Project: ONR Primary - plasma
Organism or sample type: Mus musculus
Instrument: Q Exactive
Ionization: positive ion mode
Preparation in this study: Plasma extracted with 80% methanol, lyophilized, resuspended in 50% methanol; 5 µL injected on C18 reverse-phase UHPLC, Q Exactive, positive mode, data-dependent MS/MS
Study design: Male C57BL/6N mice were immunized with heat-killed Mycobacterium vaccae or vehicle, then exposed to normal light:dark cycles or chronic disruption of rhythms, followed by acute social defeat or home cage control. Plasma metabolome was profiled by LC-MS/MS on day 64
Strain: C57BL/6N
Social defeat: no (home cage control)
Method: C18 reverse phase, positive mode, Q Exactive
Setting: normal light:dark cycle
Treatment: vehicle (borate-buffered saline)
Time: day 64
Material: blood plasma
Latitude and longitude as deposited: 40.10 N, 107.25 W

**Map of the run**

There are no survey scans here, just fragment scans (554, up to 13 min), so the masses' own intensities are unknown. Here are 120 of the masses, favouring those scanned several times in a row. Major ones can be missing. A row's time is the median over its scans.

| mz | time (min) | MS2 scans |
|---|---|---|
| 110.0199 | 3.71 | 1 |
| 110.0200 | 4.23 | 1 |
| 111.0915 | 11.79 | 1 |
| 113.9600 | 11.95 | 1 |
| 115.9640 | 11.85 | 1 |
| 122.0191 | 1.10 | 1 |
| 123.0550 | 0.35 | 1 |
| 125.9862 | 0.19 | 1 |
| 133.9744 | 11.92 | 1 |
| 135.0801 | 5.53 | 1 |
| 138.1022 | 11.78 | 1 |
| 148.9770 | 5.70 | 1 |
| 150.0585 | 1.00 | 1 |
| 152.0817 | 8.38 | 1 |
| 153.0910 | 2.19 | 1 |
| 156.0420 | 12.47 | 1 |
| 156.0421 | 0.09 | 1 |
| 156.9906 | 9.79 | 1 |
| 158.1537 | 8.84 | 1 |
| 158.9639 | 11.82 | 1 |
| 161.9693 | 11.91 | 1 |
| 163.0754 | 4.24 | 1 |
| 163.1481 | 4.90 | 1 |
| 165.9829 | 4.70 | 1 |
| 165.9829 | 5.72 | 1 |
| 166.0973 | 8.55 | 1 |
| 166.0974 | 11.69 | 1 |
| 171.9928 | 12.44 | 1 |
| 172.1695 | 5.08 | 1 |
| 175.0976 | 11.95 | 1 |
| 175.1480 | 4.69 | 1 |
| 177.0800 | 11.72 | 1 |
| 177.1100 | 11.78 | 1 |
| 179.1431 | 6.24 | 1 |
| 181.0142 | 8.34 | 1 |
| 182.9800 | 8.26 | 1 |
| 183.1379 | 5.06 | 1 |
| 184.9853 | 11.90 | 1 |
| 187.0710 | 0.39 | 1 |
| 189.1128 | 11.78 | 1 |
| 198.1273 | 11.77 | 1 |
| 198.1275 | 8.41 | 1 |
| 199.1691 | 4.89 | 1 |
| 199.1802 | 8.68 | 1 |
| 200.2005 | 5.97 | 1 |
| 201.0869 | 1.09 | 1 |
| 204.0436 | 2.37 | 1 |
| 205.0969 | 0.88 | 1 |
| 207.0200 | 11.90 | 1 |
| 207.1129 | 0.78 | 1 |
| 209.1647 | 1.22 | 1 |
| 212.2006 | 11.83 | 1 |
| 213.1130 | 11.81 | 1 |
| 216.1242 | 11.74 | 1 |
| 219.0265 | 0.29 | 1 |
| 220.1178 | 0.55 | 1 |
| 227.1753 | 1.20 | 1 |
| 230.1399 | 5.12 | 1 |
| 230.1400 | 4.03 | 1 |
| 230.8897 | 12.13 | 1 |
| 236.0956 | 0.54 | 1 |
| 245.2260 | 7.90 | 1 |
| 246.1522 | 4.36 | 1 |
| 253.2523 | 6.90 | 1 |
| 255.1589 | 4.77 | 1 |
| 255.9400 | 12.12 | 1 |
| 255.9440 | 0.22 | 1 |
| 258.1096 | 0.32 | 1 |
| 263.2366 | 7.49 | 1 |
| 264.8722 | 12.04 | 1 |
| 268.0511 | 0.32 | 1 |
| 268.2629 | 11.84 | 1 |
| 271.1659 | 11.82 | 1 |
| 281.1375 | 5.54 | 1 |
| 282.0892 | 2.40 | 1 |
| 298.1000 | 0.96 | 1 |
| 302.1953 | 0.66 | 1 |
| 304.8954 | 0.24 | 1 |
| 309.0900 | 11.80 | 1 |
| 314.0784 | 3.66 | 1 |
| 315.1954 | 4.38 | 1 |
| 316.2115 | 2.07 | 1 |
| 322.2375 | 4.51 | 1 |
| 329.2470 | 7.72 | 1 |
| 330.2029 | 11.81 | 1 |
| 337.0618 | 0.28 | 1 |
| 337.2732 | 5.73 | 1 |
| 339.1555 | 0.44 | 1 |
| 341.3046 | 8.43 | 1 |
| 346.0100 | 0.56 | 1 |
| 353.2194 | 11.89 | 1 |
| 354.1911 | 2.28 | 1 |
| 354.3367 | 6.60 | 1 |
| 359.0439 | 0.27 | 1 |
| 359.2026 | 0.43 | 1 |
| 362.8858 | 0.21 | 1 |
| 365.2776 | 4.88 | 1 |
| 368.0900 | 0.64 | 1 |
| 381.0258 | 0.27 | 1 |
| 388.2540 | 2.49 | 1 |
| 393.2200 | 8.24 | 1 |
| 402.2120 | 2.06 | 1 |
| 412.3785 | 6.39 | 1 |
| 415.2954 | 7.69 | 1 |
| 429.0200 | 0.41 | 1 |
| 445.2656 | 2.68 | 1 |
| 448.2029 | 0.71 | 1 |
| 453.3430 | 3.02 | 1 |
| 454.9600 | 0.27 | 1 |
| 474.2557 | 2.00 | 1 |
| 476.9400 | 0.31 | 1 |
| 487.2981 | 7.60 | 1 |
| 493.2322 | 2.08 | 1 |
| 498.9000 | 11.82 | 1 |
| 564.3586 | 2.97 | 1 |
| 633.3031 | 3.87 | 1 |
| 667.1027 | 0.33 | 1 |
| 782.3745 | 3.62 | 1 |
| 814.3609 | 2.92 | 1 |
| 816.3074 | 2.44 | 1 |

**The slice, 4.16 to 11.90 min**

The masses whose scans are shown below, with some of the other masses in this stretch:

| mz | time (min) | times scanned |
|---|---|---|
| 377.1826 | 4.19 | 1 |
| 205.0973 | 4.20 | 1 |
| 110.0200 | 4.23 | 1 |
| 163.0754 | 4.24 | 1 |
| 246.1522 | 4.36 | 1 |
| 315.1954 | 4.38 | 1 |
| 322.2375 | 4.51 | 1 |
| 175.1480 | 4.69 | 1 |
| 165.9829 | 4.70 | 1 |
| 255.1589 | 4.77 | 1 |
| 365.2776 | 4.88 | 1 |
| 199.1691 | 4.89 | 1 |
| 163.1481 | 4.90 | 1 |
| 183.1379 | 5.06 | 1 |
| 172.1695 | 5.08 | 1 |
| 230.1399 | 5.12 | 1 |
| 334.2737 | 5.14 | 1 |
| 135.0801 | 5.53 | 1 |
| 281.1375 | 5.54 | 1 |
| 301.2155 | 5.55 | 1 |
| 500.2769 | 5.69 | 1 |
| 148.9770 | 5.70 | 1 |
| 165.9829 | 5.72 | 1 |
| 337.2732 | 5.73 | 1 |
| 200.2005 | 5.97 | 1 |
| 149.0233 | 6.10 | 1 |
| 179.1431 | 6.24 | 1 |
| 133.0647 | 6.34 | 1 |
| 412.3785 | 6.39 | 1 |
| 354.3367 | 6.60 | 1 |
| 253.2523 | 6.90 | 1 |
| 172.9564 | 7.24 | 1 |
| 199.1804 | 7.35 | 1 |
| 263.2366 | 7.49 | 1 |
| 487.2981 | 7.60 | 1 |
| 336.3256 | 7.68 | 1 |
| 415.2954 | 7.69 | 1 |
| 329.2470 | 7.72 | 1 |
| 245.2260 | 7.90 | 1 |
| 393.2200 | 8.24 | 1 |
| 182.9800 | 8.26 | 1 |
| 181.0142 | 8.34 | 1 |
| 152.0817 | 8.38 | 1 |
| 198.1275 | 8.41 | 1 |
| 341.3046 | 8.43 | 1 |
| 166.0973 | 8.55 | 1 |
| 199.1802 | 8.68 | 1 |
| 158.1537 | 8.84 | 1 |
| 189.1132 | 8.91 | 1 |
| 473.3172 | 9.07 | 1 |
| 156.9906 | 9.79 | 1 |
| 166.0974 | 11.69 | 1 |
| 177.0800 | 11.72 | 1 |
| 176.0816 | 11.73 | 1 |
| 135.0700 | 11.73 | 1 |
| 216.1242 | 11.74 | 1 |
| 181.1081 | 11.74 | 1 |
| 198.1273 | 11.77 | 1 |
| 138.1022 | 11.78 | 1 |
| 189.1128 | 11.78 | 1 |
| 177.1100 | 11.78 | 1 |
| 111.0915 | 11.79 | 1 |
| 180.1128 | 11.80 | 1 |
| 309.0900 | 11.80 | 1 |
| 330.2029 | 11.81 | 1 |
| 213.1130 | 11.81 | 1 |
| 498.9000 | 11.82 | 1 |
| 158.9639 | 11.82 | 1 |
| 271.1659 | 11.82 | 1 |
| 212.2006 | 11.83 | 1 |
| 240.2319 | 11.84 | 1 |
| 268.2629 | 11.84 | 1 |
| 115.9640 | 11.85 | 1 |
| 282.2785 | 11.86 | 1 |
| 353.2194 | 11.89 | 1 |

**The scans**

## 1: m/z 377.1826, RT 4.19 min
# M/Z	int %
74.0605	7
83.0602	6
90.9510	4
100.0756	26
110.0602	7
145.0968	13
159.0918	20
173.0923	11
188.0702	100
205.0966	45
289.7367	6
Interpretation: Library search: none. Formula: undetermined. By mass alone: 173.0923 C7H13N2O3+, 159.0918 C10H11N2+, 145.0968 C6H13N2O2+, 110.0602 C6H8NO+, 100.0756 C5H10NO+, 83.0602 C4H7N2+, 74.0605 C3H8NO+.

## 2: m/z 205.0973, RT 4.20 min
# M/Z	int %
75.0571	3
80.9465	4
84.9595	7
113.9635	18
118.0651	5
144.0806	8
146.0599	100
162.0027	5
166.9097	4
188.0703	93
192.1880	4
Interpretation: [M+H]+ of C11H12N2O2, probably Tryptophan, NC(Cc1c[nH]c2ccccc12)C(=O)O. Likely class: Indoles and derivatives.
Ranked candidates for C11H12N2O2 [M+H]+: 0.81 Tryptophan, NC(Cc1c[nH]c2ccccc12)C(=O)O; 0.19 other
Fragment ions: m/z 118.0651 C8H8N+ (piece *c1c[nH]c2ccccc12); m/z 144.0806 C10H10N+; m/z 146.0599 C9H8NO+; m/z 188.0703 C11H10NO2+

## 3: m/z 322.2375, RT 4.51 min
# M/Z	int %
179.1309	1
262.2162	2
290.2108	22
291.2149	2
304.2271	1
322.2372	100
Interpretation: Likely formula C19H31NO3 ([M+H]+, ion C19H32NO3+).
Fragment ions: m/z 262.2162 C17H28NO+; m/z 290.2108 C18H28NO2+; m/z 304.2271 C19H30NO2+; m/z 322.2372 precursor

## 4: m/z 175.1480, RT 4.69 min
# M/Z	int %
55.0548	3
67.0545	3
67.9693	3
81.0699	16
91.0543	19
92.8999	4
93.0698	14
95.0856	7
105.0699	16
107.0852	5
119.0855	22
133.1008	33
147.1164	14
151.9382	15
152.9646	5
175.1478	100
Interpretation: Composition C13H19+; not identified further.
Fragment ions: m/z 55.0548 C4H7+; m/z 67.0545 C5H7+; m/z 81.0699 C6H9+; m/z 91.0543 C7H7+; m/z 93.0698 C7H9+; m/z 95.0856 C7H11+; m/z 105.0699 C8H9+; m/z 107.0852 C8H11+; m/z 119.0855 C9H11+; m/z 133.1008 C10H13+; m/z 147.1164 C11H15+; m/z 175.1478 precursor

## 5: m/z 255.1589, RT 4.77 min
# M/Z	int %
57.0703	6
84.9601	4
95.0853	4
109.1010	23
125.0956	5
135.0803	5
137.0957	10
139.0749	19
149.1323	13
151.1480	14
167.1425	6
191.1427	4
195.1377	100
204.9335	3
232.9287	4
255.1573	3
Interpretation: Likely formula C14H22O4 ([M+H]+, ion C14H23O4+).
Fragment ions: m/z 57.0703 C4H9+; m/z 109.1010 C8H13+; m/z 125.0956 C8H13O+; m/z 135.0803 C9H11O+; m/z 137.0957 C9H13O+; m/z 139.0749 C8H11O2+; m/z 149.1323 C11H17+; m/z 151.1480 C11H19+; m/z 167.1425 C11H19O+; m/z 191.1427 C13H19O+; m/z 195.1377 C12H19O2+; m/z 255.1573 precursor

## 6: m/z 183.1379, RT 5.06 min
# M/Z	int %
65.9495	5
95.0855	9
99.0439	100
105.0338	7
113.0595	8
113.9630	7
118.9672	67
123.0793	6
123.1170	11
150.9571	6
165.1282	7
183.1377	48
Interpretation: Likely formula C11H18O2 ([M+H]+, ion C11H19O2+). This scan alone may not settle the call.
Ranked candidates for C11H18O2 [M+H]+: 0.27 6-(3-hexenyl)tetrahydro-2H-pyran-2-one, CCC=CCCC1CCCC(=O)O1; 0.03 2-hexyl-3-methyl-2H-furan-5-one, CCCCCCC1OC(=O)C=C1C; 0.70 other
Fragment ions: m/z 95.0855 C7H11+; m/z 99.0439 C5H7O2+; m/z 113.0595 C6H9O2+; m/z 123.1170 C9H15+; m/z 165.1282 C11H17O+; m/z 183.1377 precursor

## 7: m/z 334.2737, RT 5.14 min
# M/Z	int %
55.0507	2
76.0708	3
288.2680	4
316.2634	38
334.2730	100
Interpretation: Composition C21H36NO2+; not identified further.
Ranked candidates for C21H35NO2 [M+H]+: 0.07 Preubetain H, CC(O)CCCCCCCC1CC(O)C(Cc2ccccc2)N1C; 0.05 CC(O)C1CCC2C3CCC4N(C)C(=O)CCC4(C)C3CCC12C; 0.04 CC(=O)N1CCC2C3CCC4CC(O)CCC4(C)C3CCC2(C)C1; 0.84 other
Fragment ions: m/z 288.2680 C20H34N+; m/z 316.2634 C21H34NO+; m/z 334.2730 precursor

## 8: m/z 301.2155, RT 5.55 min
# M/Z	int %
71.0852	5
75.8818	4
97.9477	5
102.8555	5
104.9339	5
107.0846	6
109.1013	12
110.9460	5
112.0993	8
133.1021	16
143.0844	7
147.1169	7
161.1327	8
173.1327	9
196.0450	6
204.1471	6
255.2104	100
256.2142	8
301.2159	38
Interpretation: Composition C20H29O2+; not identified further. Likely class: Prenol lipids.
Ranked candidates: 0.08 (Ent-7alpha)-7-Hydroxy-8(14),15-pimaradien-19-oic acid, C=CC1(C)C=C2C(O)CC3C(C)(C(=O)O)CCCC3(C)C2CC1 as [M+H-H2O]+; 0.04 dehydroabietic acid, CC(C)c1ccc2c(c1)CCC1C(C)(C(=O)O)CCCC21C as [M+H]+; 0.88 other
Fragment ions: m/z 71.0852 C5H11+; m/z 107.0846 C8H11+; m/z 109.1013 C8H13+; m/z 147.1169 C11H15+; m/z 161.1327 C12H17+; m/z 173.1327 C13H17+; m/z 255.2104 C19H27+; m/z 301.2159 precursor

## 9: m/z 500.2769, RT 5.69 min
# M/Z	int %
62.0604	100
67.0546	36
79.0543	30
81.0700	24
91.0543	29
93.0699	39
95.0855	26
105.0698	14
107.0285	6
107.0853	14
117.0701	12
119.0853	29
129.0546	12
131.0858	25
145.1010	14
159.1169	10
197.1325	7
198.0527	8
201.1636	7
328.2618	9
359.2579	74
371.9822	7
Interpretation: Fragments are those of a lysophosphatidylethanolamine. Mass fits LPE 20:5, C25H42NO7P, as [M+H]+.
Fragment ions: m/z 62.0604 C2H8NO+; m/z 67.0546 C5H7+; m/z 79.0543 C6H7+; m/z 81.0700 C6H9+; m/z 91.0543 C7H7+; m/z 93.0699 C7H9+; m/z 95.0855 C7H11+; m/z 105.0698 C8H9+; m/z 107.0853 C8H11+; m/z 117.0701 C9H9+; m/z 119.0853 C9H11+; m/z 129.0546 C6H9O3+; m/z 131.0858 C10H11+; m/z 145.1010 C11H13+; m/z 159.1169 C12H15+; m/z 197.1325 C15H17+; m/z 198.0527 C5H13NO5P+; m/z 201.1636 C15H21+; m/z 359.2579 C23H35O3+

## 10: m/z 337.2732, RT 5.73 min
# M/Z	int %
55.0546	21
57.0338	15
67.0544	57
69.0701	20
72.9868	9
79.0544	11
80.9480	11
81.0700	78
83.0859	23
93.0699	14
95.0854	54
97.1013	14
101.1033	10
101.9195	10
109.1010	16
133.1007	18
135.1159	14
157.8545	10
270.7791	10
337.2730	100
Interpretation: Composition C21H37O3+; not identified further.
Fragment ions: m/z 55.0546 C4H7+; m/z 57.0338 C3H5O+; m/z 67.0544 C5H7+; m/z 69.0701 C5H9+; m/z 79.0544 C6H7+; m/z 81.0700 C6H9+; m/z 83.0859 C6H11+; m/z 93.0699 C7H9+; m/z 95.0854 C7H11+; m/z 97.1013 C7H13+; m/z 109.1010 C8H13+; m/z 133.1007 C10H13+; m/z 135.1159 C10H15+; m/z 337.2730 precursor

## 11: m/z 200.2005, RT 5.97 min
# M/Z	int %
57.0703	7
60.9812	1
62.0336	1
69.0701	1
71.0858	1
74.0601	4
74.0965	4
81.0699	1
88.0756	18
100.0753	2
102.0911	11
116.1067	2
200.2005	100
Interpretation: Likely formula C12H25NO ([M+H]+, ion C12H26NO+). Likely class: Fatty Acyls.
Ranked candidates for C12H25NO [M+H]+: 0.38 Dodecanamide, CCCCCCCCCCCC(N)=O; 0.06 N,N-Dimethyldecanamide, CCCCCCCCCC(=O)N(C)C; 0.56 other
Fragment ions: m/z 57.0703 C4H9+; m/z 69.0701 C5H9+; m/z 71.0858 C5H11+; m/z 74.0601 C3H8NO+; m/z 74.0965 C4H12N+; m/z 81.0699 C6H9+; m/z 88.0756 C4H10NO+; m/z 100.0753 C5H10NO+; m/z 102.0911 C5H12NO+; m/z 116.1067 C6H14NO+; m/z 200.2005 precursor

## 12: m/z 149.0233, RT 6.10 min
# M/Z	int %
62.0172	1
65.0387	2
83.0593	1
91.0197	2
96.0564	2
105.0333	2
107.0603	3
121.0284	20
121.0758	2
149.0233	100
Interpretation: Composition C8H5O3+; not identified further.
Fragment ions: m/z 65.0387 C5H5+; m/z 105.0333 C7H5O+; m/z 121.0284 C7H5O2+; m/z 149.0233 precursor

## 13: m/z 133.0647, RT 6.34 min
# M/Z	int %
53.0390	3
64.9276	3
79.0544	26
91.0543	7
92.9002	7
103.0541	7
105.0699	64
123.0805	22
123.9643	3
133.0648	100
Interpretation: Composition C9H9O+; not identified further. Likely class: Benzene and substituted derivatives.
Fragment ions: m/z 53.0390 C4H5+; m/z 79.0544 C6H7+; m/z 91.0543 C7H7+; m/z 103.0541 C8H7+; m/z 105.0699 C8H9+; m/z 133.0648 precursor

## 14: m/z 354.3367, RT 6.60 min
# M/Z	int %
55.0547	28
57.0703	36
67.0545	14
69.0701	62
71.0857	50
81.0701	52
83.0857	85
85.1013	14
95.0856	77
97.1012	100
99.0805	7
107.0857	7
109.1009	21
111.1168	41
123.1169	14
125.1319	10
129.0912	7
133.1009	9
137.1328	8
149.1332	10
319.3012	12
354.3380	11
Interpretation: Composition C22H44NO2+; not identified further.
Fragment ions: m/z 55.0547 C4H7+; m/z 57.0703 C4H9+; m/z 67.0545 C5H7+; m/z 69.0701 C5H9+; m/z 71.0857 C5H11+; m/z 81.0701 C6H9+; m/z 83.0857 C6H11+; m/z 85.1013 C6H13+; m/z 95.0856 C7H11+; m/z 97.1012 C7H13+; m/z 99.0805 C6H11O+; m/z 107.0857 C8H11+; m/z 109.1009 C8H13+; m/z 111.1168 C8H15+; m/z 123.1169 C9H15+; m/z 125.1319 C9H17+; m/z 129.0912 C7H13O2+; m/z 133.1009 C10H13+; m/z 137.1328 C10H17+; m/z 149.1332 C11H17+; m/z 354.3380 precursor

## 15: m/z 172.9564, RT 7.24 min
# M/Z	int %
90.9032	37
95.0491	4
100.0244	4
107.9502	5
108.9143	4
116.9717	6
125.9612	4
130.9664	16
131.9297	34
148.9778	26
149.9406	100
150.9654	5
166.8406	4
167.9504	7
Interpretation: Reads as inorganic or metal-containing ion.

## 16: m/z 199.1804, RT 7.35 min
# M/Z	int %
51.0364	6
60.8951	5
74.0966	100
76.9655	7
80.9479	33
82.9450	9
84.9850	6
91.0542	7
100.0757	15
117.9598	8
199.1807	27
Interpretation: Tentative composition C11H23N2O+. This spectrum alone may not be enough to confirm it.
Ranked candidates for C11H22N2O [M+H]+: 0.19 3-cyclohexyl-1,1-diethylurea, CCN(CC)C(=O)NC1CCCCC1; 0.81 other
Fragment ions: m/z 74.0966 C4H12N+; m/z 91.0542 C7H7+; m/z 100.0757 C5H10NO+; m/z 199.1807 precursor

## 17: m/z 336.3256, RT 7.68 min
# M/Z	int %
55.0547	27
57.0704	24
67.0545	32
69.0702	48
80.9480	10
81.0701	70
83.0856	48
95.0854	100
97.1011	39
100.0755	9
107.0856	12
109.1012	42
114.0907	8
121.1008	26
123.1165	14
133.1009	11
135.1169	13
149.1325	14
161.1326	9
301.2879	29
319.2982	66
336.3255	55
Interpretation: Composition C22H42NO+; not identified further.
Fragment ions: m/z 55.0547 C4H7+; m/z 57.0704 C4H9+; m/z 67.0545 C5H7+; m/z 69.0702 C5H9+; m/z 81.0701 C6H9+; m/z 83.0856 C6H11+; m/z 95.0854 C7H11+; m/z 97.1011 C7H13+; m/z 100.0755 C5H10NO+; m/z 107.0856 C8H11+; m/z 109.1012 C8H13+; m/z 114.0907 C6H12NO+; m/z 121.1008 C9H13+; m/z 123.1165 C9H15+; m/z 133.1009 C10H13+; m/z 135.1169 C10H15+; m/z 149.1325 C11H17+; m/z 161.1326 C12H17+; m/z 301.2879 C22H37+; m/z 319.2982 C22H39O+; m/z 336.3255 precursor

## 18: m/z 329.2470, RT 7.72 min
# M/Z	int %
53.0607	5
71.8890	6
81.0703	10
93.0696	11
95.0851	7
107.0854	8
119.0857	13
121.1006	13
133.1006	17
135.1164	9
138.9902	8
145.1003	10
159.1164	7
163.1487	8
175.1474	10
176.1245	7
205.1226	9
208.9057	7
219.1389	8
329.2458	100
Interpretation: Tentatively the lipid FA 22:6 (C22H32O2, [M+H]+).
Fragment ions: m/z 81.0703 C6H9+; m/z 93.0696 C7H9+; m/z 95.0851 C7H11+; m/z 107.0854 C8H11+; m/z 119.0857 C9H11+; m/z 121.1006 C9H13+; m/z 133.1006 C10H13+; m/z 135.1164 C10H15+; m/z 145.1003 C11H13+; m/z 159.1164 C12H15+; m/z 163.1487 C12H19+; m/z 175.1474 C13H19+; m/z 205.1226 C13H17O2+; m/z 329.2458 precursor

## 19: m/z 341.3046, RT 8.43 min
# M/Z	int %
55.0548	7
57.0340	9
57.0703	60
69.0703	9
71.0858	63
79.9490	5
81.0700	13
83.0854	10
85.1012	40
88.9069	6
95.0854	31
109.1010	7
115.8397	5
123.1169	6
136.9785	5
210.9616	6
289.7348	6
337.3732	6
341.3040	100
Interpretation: Composition C21H41O3+; not identified further. Likely class: Glycerolipids.
Fragment ions: m/z 55.0548 C4H7+; m/z 57.0340 C3H5O+; m/z 57.0703 C4H9+; m/z 69.0703 C5H9+; m/z 71.0858 C5H11+; m/z 81.0700 C6H9+; m/z 83.0854 C6H11+; m/z 85.1012 C6H13+; m/z 95.0854 C7H11+; m/z 109.1010 C8H13+; m/z 123.1169 C9H15+; m/z 341.3040 precursor

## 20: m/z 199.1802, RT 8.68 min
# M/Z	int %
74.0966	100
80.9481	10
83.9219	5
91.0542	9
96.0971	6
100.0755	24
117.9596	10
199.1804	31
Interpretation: Likely formula C11H22N2O ([M+H]+, ion C11H23N2O+). Likely class: Organic carbonic acids and derivatives.
Ranked candidates for C11H22N2O [M+H]+: 0.27 3-cyclohexyl-1,1-diethylurea, CCN(CC)C(=O)NC1CCCCC1; 0.73 other
Fragment ions: m/z 74.0966 C4H12N+; m/z 91.0542 C7H7+; m/z 100.0755 C5H10NO+; m/z 199.1804 precursor

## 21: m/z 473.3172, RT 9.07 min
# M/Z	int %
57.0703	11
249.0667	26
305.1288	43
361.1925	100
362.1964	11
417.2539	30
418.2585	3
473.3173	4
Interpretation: Likely formula C29H45O3P ([M+H]+, ion C29H46O3P+). Likely class: Benzene and substituted derivatives.
Ranked candidates for C29H45O3P [M+H]+: 0.25 CC(C)(C)c1ccc(OP(C)(=O)Oc2ccc(C(C)(C)C)cc2C(C)(C)C)c(C(C)(C)C)c1; 0.14 bis(2,4-ditert-butylphenyl) methyl phosphite, COP(Oc1ccc(C(C)(C)C)cc1C(C)(C)C)Oc1ccc(C(C)(C)C)cc1C(C)(C)C; 0.11 Cc1cc(C(C)(C)C)c(OP(O)Oc2ccc(C(C)(C)C)cc2C(C)(C)C)c(C(C)(C)C)c1; 0.50 other
Fragment ions: m/z 57.0703 C4H9+; m/z 249.0667 C13H14O3P+; m/z 305.1288 C17H22O3P+; m/z 361.1925 C21H30O3P+; m/z 417.2539 C25H38O3P+; m/z 473.3173 precursor

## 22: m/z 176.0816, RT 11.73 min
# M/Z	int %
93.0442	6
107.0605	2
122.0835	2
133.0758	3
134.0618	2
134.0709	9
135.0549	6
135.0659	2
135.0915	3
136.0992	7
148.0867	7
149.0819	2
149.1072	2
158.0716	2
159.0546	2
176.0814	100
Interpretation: Composition C9H10N3O+; not identified further.
Fragment ions: m/z 93.0442 C5H5N2+; m/z 107.0605 C6H7N2+; m/z 122.0835 C7H10N2+•; m/z 133.0758 C8H9N2+; m/z 134.0709 C7H8N3+; m/z 135.0549 C7H7N2O+; m/z 148.0867 C8H10N3+; m/z 158.0716 C9H8N3+; m/z 159.0546 C9H7N2O+; m/z 176.0814 precursor

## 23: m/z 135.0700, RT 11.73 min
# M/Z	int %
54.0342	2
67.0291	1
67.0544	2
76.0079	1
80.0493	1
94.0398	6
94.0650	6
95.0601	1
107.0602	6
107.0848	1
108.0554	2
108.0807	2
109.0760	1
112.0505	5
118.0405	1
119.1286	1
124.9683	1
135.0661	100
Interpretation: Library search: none. Formula: undetermined. By mass alone: 67.0544 C5H7+.

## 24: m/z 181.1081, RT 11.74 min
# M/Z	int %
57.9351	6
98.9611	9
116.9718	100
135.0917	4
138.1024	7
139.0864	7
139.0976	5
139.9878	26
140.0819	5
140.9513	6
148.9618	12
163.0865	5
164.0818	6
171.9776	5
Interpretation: Tentative composition C8H13N4O+. This spectrum alone may not be enough to confirm it. Some main peaks are unassigned, so the spectrum may be mixed.

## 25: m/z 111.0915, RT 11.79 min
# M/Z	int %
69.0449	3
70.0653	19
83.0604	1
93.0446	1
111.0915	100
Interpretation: Composition C6H11N2+; not identified further.
Fragment ions: m/z 69.0449 C3H5N2+; m/z 70.0653 C4H8N+; m/z 83.0604 C4H7N2+; m/z 111.0915 precursor

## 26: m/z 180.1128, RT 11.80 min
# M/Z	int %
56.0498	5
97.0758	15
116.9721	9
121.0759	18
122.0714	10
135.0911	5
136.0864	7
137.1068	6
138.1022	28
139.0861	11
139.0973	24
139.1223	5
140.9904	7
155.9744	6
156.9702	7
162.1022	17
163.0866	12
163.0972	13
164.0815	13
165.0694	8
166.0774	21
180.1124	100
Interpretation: Composition C9H14N3O+; not identified further.
Fragment ions: m/z 56.0498 C3H6N+; m/z 97.0758 C5H9N2+; m/z 121.0759 C7H9N2+; m/z 122.0714 C6H8N3+; m/z 135.0911 C8H11N2+; m/z 136.0864 C7H10N3+; m/z 137.1068 C8H13N2+; m/z 138.1022 C7H12N3+; m/z 139.0861 C7H11N2O+; m/z 162.1022 C9H12N3+; m/z 163.0866 C9H11N2O+; m/z 164.0815 C8H10N3O+; m/z 180.1124 precursor

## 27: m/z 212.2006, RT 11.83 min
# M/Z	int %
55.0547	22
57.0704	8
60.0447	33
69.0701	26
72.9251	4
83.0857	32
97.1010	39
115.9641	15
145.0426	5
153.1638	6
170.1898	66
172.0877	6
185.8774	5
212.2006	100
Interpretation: Composition C13H26NO+; not identified further.
Fragment ions: m/z 55.0547 C4H7+; m/z 57.0704 C4H9+; m/z 60.0447 C2H6NO+; m/z 69.0701 C5H9+; m/z 83.0857 C6H11+; m/z 97.1010 C7H13+; m/z 153.1638 C11H21+; m/z 170.1898 C11H24N+; m/z 212.2006 precursor

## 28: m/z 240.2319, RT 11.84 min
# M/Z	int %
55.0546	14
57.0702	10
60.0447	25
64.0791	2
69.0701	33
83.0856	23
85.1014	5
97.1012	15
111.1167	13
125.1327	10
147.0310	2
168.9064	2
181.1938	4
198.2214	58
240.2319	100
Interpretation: Level 3: related to the [M+H-H2O]+ ion of N-(10-hydroxy-10-methylundecyl)acetamide, CC(=O)NCCCCCCCCCC(C)(C)O, with +CH2 (+14.0157 Da). Ion formula C15H30NO+. Suggests one more CH2 (methylated form or homolog). Treat the relationship as a lead only.
Fragment ions: m/z 55.0546 C4H7+; m/z 57.0702 C4H9+; m/z 60.0447 C2H6NO+; m/z 69.0701 C5H9+; m/z 83.0856 C6H11+; m/z 85.1014 C6H13+; m/z 97.1012 C7H13+; m/z 111.1167 C8H15+; m/z 125.1327 C9H17+; m/z 198.2214 C13H28N+; m/z 240.2319 precursor

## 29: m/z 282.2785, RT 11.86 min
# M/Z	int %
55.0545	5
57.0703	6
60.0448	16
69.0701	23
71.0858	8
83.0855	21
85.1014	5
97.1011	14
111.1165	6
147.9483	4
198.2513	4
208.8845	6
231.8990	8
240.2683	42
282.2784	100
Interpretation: Composition C18H36NO+; not identified further.
Ranked candidates: 0.44 N-[(E)-hexadec-2-enyl]acetamide, CCCCCCCCCCCCCC=CCNC(C)=O as [M+H]+; 0.08 N-[(2S,3R)-3-hydroxyhexadecan-2-yl]acetamide, CCCCCCCCCCCCCC(O)C(C)NC(C)=O as [M+H-H2O]+; 0.48 other
Fragment ions: m/z 55.0545 C4H7+; m/z 57.0703 C4H9+; m/z 60.0448 C2H6NO+; m/z 69.0701 C5H9+; m/z 71.0858 C5H11+; m/z 83.0855 C6H11+; m/z 85.1014 C6H13+; m/z 97.1011 C7H13+; m/z 111.1165 C8H15+; m/z 240.2683 C16H34N+; m/z 282.2784 precursor

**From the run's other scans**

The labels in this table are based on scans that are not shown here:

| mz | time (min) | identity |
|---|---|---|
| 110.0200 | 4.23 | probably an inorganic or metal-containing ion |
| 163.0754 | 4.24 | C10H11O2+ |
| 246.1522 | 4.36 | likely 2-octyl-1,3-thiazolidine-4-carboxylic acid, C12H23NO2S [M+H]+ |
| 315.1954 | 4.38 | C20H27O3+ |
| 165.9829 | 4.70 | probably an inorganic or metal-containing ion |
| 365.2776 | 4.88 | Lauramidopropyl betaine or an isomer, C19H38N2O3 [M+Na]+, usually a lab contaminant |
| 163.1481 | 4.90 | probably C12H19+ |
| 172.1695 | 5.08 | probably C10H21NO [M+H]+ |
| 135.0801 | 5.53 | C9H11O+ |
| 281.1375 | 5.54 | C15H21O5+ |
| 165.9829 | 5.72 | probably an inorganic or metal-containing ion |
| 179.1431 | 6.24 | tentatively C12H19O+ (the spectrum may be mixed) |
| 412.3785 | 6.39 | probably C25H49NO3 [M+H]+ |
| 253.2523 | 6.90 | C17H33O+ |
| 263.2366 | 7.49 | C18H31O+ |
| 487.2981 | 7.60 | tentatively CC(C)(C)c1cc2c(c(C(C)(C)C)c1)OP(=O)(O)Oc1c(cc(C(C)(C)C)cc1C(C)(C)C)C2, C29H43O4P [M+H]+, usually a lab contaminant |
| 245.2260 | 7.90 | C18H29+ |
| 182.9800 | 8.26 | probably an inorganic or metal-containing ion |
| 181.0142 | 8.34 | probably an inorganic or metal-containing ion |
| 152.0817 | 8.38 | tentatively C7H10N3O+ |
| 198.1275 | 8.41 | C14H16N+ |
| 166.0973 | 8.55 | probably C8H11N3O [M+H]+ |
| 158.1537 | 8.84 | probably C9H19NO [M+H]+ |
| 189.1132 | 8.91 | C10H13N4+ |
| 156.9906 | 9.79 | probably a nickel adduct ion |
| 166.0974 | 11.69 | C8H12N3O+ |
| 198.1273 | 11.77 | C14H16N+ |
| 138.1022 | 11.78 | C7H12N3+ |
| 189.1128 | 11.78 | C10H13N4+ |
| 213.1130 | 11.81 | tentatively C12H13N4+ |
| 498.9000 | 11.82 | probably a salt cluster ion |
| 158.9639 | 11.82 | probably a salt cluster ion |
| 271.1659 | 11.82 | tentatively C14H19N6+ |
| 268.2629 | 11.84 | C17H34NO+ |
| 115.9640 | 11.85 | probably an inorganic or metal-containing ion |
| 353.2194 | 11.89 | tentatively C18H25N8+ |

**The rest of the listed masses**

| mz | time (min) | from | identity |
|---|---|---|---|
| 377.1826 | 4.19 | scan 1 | no label |
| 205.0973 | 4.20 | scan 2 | likely Tryptophan, C11H12N2O2 [M+H]+ |
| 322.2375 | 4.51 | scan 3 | probably C19H31NO3 [M+H]+ |
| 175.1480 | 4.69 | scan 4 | C13H19+ |
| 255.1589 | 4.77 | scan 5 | probably C14H22O4 [M+H]+ |
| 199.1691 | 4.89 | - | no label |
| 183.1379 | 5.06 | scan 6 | probably C11H18O2 [M+H]+ |
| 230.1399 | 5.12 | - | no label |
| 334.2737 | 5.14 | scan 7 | C21H36NO2+ |
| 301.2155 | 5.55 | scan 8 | C20H29O2+ |
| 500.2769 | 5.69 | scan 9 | LPE 20:5, C25H42NO7P [M+H]+ |
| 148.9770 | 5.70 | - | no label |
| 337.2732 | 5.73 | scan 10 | C21H37O3+ |
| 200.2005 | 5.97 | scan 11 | probably C12H25NO [M+H]+ |
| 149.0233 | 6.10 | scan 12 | C8H5O3+ |
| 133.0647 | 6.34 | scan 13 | C9H9O+ |
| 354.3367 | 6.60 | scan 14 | C22H44NO2+ |
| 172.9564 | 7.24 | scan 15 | probably an inorganic or metal-containing ion |
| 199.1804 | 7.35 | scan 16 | tentatively C11H23N2O+ |
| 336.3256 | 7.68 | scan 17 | C22H42NO+ |
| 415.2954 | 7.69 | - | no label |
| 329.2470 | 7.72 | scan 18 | tentatively FA 22:6, C22H32O2 [M+H]+ |
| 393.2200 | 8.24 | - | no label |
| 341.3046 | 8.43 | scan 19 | C21H41O3+ |
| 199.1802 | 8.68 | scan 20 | probably C11H22N2O [M+H]+ |
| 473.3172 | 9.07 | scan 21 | probably C29H45O3P [M+H]+ |
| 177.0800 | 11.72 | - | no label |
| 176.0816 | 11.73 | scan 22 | C9H10N3O+ |
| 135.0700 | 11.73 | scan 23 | no label |
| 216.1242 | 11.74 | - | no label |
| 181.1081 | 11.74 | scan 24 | tentatively C8H13N4O+ (the spectrum may be mixed) |
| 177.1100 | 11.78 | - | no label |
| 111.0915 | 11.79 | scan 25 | C6H11N2+ |
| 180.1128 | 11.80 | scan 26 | C9H14N3O+ |
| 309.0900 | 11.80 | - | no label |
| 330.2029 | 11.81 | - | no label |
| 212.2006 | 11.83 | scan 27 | C13H26NO+ |
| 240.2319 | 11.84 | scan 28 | C15H30NO+ |
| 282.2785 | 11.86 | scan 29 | C18H36NO+ |